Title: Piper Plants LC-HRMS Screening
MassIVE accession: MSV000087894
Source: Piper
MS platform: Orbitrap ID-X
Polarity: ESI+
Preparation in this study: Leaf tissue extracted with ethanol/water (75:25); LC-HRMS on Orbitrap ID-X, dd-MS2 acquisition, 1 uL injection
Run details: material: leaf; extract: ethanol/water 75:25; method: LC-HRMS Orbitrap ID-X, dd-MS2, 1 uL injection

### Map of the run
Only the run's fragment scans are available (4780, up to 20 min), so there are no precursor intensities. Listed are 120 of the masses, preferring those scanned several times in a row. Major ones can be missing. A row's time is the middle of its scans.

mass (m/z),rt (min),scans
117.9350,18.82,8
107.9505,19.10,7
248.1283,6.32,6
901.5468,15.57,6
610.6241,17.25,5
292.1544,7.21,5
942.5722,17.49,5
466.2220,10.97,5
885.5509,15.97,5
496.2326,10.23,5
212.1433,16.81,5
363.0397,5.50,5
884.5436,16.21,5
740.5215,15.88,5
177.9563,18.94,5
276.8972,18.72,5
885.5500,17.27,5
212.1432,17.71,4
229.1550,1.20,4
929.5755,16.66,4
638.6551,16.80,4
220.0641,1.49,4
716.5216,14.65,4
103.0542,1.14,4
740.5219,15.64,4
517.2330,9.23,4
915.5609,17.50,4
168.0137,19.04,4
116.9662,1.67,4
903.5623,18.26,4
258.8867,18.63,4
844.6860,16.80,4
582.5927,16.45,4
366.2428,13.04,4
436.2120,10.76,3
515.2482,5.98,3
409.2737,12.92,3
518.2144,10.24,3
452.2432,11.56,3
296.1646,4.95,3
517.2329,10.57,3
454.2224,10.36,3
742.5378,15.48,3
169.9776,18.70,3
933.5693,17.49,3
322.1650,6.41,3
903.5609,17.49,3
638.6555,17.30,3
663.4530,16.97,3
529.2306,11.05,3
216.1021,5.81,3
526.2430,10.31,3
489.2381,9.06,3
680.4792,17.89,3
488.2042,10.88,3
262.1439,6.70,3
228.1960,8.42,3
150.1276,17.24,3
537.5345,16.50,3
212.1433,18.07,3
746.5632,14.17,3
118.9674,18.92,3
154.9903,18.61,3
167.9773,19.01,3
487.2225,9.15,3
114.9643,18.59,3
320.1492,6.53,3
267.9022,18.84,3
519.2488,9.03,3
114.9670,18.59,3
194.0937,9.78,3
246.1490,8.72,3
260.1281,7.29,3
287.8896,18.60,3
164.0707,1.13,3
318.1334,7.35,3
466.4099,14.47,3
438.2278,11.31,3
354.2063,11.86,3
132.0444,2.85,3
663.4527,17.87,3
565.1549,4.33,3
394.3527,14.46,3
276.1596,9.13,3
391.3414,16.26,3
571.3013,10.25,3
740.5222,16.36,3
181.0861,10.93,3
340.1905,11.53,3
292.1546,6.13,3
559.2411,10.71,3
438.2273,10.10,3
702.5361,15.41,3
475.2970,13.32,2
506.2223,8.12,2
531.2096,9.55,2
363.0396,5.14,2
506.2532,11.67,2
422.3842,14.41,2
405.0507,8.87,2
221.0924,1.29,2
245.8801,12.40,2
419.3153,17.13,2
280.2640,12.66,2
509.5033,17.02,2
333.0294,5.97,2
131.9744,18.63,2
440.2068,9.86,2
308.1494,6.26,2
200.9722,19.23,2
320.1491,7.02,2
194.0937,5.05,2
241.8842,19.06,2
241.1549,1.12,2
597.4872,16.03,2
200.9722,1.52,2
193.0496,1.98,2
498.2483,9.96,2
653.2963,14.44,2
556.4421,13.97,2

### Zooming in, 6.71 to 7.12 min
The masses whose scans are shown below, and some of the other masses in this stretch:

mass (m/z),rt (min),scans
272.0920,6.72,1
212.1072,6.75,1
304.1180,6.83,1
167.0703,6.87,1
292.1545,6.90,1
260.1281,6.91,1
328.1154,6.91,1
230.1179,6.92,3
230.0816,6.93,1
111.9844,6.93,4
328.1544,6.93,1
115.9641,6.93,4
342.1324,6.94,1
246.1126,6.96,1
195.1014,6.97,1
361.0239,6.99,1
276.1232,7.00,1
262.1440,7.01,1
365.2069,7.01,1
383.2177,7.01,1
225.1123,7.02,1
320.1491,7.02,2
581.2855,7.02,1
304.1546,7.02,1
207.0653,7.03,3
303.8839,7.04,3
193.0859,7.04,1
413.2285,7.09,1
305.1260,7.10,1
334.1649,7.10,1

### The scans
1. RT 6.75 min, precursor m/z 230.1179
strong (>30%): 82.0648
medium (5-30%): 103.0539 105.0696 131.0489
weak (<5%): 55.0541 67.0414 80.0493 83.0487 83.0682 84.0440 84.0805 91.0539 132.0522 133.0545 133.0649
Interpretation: Likely formula C14H15NO2 ([M+H]+, ion C14H16NO2+). Estimated probability 0.75.
Possible structures for C14H15NO2 [M+H]+ (probability): O=C1C(c2ccccc2)COC2CCC=CN12 (in silico): 0.07; O=C1OCC(c2ccccc2)N2CCCC=C12: 0.04; none of these: 0.89
Assigned peaks: 131.0489 = C9H7O+ (C5H9NO lost); 105.0696 = C8H9+ (C6H7NO2 lost); 103.0539 = C8H7+ (C6H9NO2 lost); 82.0648 = C5H8N+ (C9H8O2 lost)

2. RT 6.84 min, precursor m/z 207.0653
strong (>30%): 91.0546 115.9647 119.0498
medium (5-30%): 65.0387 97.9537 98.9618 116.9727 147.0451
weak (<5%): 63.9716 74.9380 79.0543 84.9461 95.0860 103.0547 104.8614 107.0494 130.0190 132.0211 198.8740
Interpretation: The ion is C11H11O4+. Estimated probability 1.00.
Assigned peaks: 119.0498 = C8H7O+ (C3H4O3 lost); 107.0494 = C7H7O+ (C4H4O3 lost); 103.0547 = C8H7+ (C3H4O4 lost); 91.0546 = C7H7+ (C4H4O4 lost); 65.0387 = C5H5+ (C6H6O4 lost)

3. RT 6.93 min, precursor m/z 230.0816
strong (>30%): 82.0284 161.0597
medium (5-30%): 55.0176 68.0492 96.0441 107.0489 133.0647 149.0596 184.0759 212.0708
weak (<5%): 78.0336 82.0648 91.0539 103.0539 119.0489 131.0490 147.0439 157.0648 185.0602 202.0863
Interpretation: Likely formula C13H11NO3 ([M+H]+, ion C13H12NO3+). Estimated probability 0.97.
Assigned peaks: 212.0708 = C13H10NO2+ (H2O lost); 184.0759 = C12H10NO+ (CH2O2 lost); 161.0597 = C10H9O2+ (C3H3NO lost); 149.0596 = C9H9O2+ (C4H3NO lost); 133.0647 = C9H9O+ (C4H3NO2 lost); 131.0490 = C9H7O+ (C4H5NO2 lost); 107.0489 = C7H7O+ (C6H5NO2 lost); 96.0441 = C5H6NO+ (C8H6O2 lost); 82.0284 = C4H4NO+ (C9H8O2 lost); 68.0492 = C4H6N+ (C9H6O3 lost); 55.0176 = C3H3O+ (C10H9NO2 lost)

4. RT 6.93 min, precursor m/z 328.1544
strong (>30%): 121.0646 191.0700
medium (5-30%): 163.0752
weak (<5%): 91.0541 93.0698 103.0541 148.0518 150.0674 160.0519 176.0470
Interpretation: The ion is C19H22NO4+. Estimated probability 1.00. Class: Cinnamic acids and derivatives.
Assigned peaks: 191.0700 = C11H11O3+ (C8H11NO lost); 163.0752 = C10H11O2+ (C9H11NO2 lost); 121.0646 = C8H9O+; 93.0698 = C7H9+

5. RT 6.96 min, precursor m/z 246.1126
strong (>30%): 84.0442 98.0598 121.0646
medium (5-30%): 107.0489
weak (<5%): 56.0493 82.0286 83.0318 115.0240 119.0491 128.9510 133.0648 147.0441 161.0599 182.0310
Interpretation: The ion is C14H16NO3+. Estimated probability 1.00.
Assigned peaks: 161.0599 = C10H9O2+ (C4H7NO lost); 121.0646 = C8H9O+ (C6H7NO2 lost); 107.0489 = C7H7O+ (C7H9NO2 lost); 98.0598 = C5H8NO+ (C9H8O2 lost); 84.0442 = C4H6NO+ (C10H10O2 lost)

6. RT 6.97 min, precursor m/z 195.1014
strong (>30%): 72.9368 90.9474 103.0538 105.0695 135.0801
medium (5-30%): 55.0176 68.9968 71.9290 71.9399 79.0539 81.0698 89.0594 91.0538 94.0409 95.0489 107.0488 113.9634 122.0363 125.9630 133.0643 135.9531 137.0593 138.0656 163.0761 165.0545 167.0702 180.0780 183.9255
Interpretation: Likely formula C11H14O3 ([M+H]+, ion C11H15O3+). Estimated probability 0.92.
Assigned peaks: 180.0780 = C10H12O3+•; 167.0702 = C9H11O3+ (C2H4 lost); 165.0545 = C9H9O3+ (C2H6 lost); 137.0593 = C8H9O2+ (C3H6O lost); 135.0801 = C9H11O+ (C2H4O2 lost); 133.0643 = C9H9O+ (C2H6O2 lost); 107.0488 = C7H7O+ (C4H8O2 lost); 105.0695 = C8H9+ (C3H6O3 lost); 103.0538 = C8H7+ (C3H8O3 lost); 95.0489 = C6H7O+ (C5H8O2 lost); 91.0538 = C7H7+ (C4H8O3 lost); 81.0698 = C6H9+ (C5H6O3 lost); 79.0539 = C6H7+ (C5H8O3 lost); 68.9968 = C3HO2+ (C8H14O lost); 55.0176 = C3H3O+ (C8H12O2 lost)

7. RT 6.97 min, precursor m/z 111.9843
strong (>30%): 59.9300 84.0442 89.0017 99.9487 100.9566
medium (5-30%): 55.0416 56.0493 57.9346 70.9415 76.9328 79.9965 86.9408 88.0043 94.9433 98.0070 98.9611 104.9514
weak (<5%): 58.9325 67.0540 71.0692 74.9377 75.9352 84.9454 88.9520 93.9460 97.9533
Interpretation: Reads as inorganic or metal-containing ion. Estimated probability 0.80.

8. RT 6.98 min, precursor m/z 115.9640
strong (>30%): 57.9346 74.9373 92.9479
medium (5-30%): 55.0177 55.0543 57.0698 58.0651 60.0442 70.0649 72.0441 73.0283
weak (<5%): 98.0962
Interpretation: Probably not a sample metabolite as such: nickel adduct ion, NiC2H4NO+. Estimated probability 0.86.

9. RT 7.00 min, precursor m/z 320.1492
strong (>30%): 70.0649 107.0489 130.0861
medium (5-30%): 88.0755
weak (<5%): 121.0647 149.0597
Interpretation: Likely formula C17H21NO5 ([M+H]+, ion C17H22NO5+). Estimated probability 0.99. Class: Phenol esters.
Possible structures for C17H21NO5 [M+H]+ (probability): CC(=O)Oc1ccc(CCC(=O)N2CCC(OC(C)=O)C2)cc1 (in silico): 0.17; none of these: 0.83
Assigned peaks: 149.0597 = C9H9O2+ (C8H13NO3 lost); 130.0861 = C6H12NO2+ (C11H10O3 lost); 121.0647 = C8H9O+ (C9H13NO4 lost); 107.0489 = C7H7O+; 88.0755 = C4H10NO+; 70.0649 = C4H8N+

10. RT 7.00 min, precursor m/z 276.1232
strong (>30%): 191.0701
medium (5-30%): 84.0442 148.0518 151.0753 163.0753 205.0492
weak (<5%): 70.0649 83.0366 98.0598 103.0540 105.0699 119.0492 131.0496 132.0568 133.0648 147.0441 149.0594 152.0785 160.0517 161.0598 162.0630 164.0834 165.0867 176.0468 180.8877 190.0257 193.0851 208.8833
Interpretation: Likely formula C15H17NO4 ([M+H]+, ion C15H18NO4+). Estimated probability 0.86.
Assigned peaks: 205.0492 = C11H9O4+ (C4H9N lost); 191.0701 = C11H11O3+ (C4H7NO lost); 163.0753 = C10H11O2+ (C5H7NO2 lost); 151.0753 = C9H11O2+ (C6H7NO2 lost); 84.0442 = C4H6NO+ (C11H12O3 lost)

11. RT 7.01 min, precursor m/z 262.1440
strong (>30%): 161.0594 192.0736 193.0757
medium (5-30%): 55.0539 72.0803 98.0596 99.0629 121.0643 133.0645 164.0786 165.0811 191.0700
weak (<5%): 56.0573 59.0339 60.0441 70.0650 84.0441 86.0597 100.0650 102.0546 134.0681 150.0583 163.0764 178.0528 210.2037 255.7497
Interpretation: Tentative composition C15H20NO3+. Some main peaks are unassigned, so the spectrum may be mixed.

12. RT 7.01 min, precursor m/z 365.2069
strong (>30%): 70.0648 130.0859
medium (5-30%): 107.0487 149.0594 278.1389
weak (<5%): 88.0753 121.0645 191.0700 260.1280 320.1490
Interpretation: Formula C19H28N2O5 ([M+H]+), rings plus double bonds: 7. No structure assigned.
Assigned peaks: 278.1389 = C15H20NO4+ (C4H9NO lost); 149.0594 = C9H9O2+; 130.0859 = C6H12NO2+; 107.0487 = C7H7O+; 88.0753 = C4H10NO+; 70.0648 = C4H8N+

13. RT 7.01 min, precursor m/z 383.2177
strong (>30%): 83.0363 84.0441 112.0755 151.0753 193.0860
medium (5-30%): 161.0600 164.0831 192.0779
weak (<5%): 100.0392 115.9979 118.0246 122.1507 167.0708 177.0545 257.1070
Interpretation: Formula candidates: C19H31N2O6+, score 0.75. The first would be C19H30N2O6 as [M+H]+. Assuming C19H31N2O6+: peaks explained: 193.0860 C11H13O3+, 161.0600 C10H9O2+, 151.0753 C9H11O2+, 112.0755 C6H10NO+, 84.0441 C4H6NO+.

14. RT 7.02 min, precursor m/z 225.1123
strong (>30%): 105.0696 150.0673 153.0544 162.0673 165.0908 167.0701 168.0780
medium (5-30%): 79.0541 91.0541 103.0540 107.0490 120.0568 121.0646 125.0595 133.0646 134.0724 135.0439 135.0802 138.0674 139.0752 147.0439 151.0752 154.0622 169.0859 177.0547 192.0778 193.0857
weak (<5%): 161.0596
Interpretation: The ion is C12H17O4+. Estimated probability 1.00. Class: Benzene and substituted derivatives.
Possible structures (probability): 1-(2,4,5-trimethoxyphenyl)propane-1,2-diol, COc1cc(OC)c(C(O)C(C)O)cc1OC as [M+H-H2O]+: 0.09; Acoramone, COc1cc(OC)c(OC)cc1CC(C)=O as [M+H]+: 0.06; none of these: 0.85
Assigned peaks: 193.0857 = C11H13O3+ (CH4O lost); 177.0547 = C10H9O3+; 169.0859 = C9H13O3+ (C3H4O lost); 168.0780 = C9H12O3+•; 167.0701 = C9H11O3+ (C3H6O lost); 165.0908 = C10H13O2+ (C2H4O2 lost); 162.0673 = C10H10O2+•; 161.0596 = C10H9O2+; 153.0544 = C8H9O3+ (C4H8O lost); 151.0752 = C9H11O2+ (C3H6O2 lost); 150.0673 = C9H10O2+•; 147.0439 = C9H7O2+; 139.0752 = C8H11O2+ (C4H6O2 lost); 138.0674 = C8H10O2+•; 135.0802 = C9H11O+ (C3H6O3 lost); 135.0439 = C8H7O2+ (C4H10O2 lost); 133.0646 = C9H9O+ (C3H8O3 lost); 125.0595 = C7H9O2+ (C5H8O2 lost); 121.0646 = C8H9O+ (C4H8O3 lost); 107.0490 = C7H7O+ (C5H10O3 lost); 105.0696 = C8H9+ (C4H8O4 lost); 103.0540 = C8H7+ (C4H10O4 lost); 91.0541 = C7H7+ (C5H10O4 lost); 79.0541 = C6H7+ (C6H10O4 lost)

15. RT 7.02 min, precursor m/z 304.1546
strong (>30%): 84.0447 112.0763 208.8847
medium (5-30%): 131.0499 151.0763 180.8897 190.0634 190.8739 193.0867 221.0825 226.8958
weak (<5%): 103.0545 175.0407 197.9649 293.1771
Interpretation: Tentative composition C17H22NO4+. Another ion of the same compound would help confirm this. Estimated probability 0.52.
Assigned peaks: 221.0825 = C15H11NO+•; 131.0499 = C9H7O+ (C8H15NO3 lost); 112.0763 = C6H10NO+ (C11H12O3 lost); 103.0545 = C8H7+; 84.0447 = C4H6NO+

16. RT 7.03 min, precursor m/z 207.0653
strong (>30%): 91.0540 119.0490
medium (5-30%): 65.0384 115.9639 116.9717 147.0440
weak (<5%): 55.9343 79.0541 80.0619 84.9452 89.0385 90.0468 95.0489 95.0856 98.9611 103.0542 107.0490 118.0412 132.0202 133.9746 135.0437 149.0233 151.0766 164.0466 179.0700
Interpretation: The ion is C11H11O4+. Estimated probability 1.00. Class: Cinnamic acids and derivatives.
Assigned peaks: 147.0440 = C9H7O2+ (C2H4O2 lost); 119.0490 = C8H7O+ (C3H4O3 lost); 91.0540 = C7H7+ (C4H4O4 lost); 65.0384 = C5H5+ (C6H6O4 lost)

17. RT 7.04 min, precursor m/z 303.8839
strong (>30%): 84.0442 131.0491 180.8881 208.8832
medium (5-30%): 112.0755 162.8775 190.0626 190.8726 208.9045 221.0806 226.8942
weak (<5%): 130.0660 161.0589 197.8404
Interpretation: Reads as inorganic or metal-containing ion. This scan alone may not settle the call. Estimated probability 0.78.

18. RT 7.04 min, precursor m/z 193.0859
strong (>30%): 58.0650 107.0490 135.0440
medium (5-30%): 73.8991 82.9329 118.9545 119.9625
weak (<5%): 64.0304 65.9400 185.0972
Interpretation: The ion is C11H13O3+. Estimated probability 1.00.
Possible structures for C11H12O3 [M+H]+ (probability): Piperonyl acetone, CC(=O)CCc1ccc2c(c1)OCO2: 0.10; none of these: 0.90
Assigned peaks: 135.0440 = C8H7O2+ (C3H6O lost); 107.0490 = C7H7O+ (C4H6O2 lost)

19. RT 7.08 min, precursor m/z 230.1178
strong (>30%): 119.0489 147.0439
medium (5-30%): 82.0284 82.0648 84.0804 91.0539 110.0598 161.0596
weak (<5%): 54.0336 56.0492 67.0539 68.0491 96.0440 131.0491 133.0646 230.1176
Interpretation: The ion is C14H16NO2+. Estimated probability 1.00. Class: Cinnamic acids and derivatives.
Assigned peaks: 230.1176 = C14H16NO2+ (precursor); 161.0596 = C10H9O2+ (C4H7N lost); 147.0439 = C9H7O2+ (C5H9N lost); 119.0489 = C8H7O+ (C6H9NO lost); 110.0598 = C6H8NO+ (C8H8O lost); 91.0539 = C7H7+ (C7H9NO2 lost); 84.0804 = C5H10N+ (C9H6O2 lost); 82.0648 = C5H8N+ (C9H8O2 lost); 82.0284 = C4H4NO+ (C10H12O lost); 67.0539 = C5H7+ (C9H9NO2 lost)

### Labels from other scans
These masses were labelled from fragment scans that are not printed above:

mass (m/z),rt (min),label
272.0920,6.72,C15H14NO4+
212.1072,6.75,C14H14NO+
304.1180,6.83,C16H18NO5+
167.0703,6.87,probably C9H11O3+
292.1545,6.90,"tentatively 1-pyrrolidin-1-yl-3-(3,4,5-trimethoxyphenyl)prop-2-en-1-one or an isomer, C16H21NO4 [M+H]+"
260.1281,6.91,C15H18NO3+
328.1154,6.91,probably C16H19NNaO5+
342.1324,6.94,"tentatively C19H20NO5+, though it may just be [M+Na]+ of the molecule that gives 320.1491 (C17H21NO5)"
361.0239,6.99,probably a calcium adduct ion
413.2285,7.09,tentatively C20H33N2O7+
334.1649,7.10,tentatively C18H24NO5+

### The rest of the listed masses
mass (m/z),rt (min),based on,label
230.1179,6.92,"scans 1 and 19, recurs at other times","probably C14H15NO2 [M+H]+ (perhaps background, or a peak's tail)"
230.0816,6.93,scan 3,probably C13H11NO3 [M+H]+
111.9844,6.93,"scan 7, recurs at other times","probably an inorganic or metal-containing ion (perhaps background, or a peak's tail)"
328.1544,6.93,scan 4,C19H22NO4+
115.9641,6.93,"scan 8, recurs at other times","probably a nickel adduct ion (perhaps background, or a peak's tail)"
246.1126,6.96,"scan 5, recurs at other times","C14H16NO3+ (perhaps background, or a peak's tail)"
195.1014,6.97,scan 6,probably C11H14O3 [M+H]+
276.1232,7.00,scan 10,probably C15H17NO4 [M+H]+
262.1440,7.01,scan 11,tentatively C15H20NO3+ (the spectrum may be mixed)
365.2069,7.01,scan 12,probably C19H28N2O5 [M+H]+
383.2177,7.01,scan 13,unlabelled
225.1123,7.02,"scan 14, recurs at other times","C12H17O4+ (perhaps background, or a peak's tail)"
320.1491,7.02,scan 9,probably C17H21NO5 [M+H]+
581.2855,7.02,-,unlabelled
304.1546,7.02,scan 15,tentatively C17H22NO4+
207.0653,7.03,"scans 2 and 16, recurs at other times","C11H11O4+ (perhaps background, or a peak's tail)"
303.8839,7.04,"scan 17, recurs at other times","probably an inorganic or metal-containing ion (perhaps background, or a peak's tail)"
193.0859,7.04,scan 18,C11H13O3+
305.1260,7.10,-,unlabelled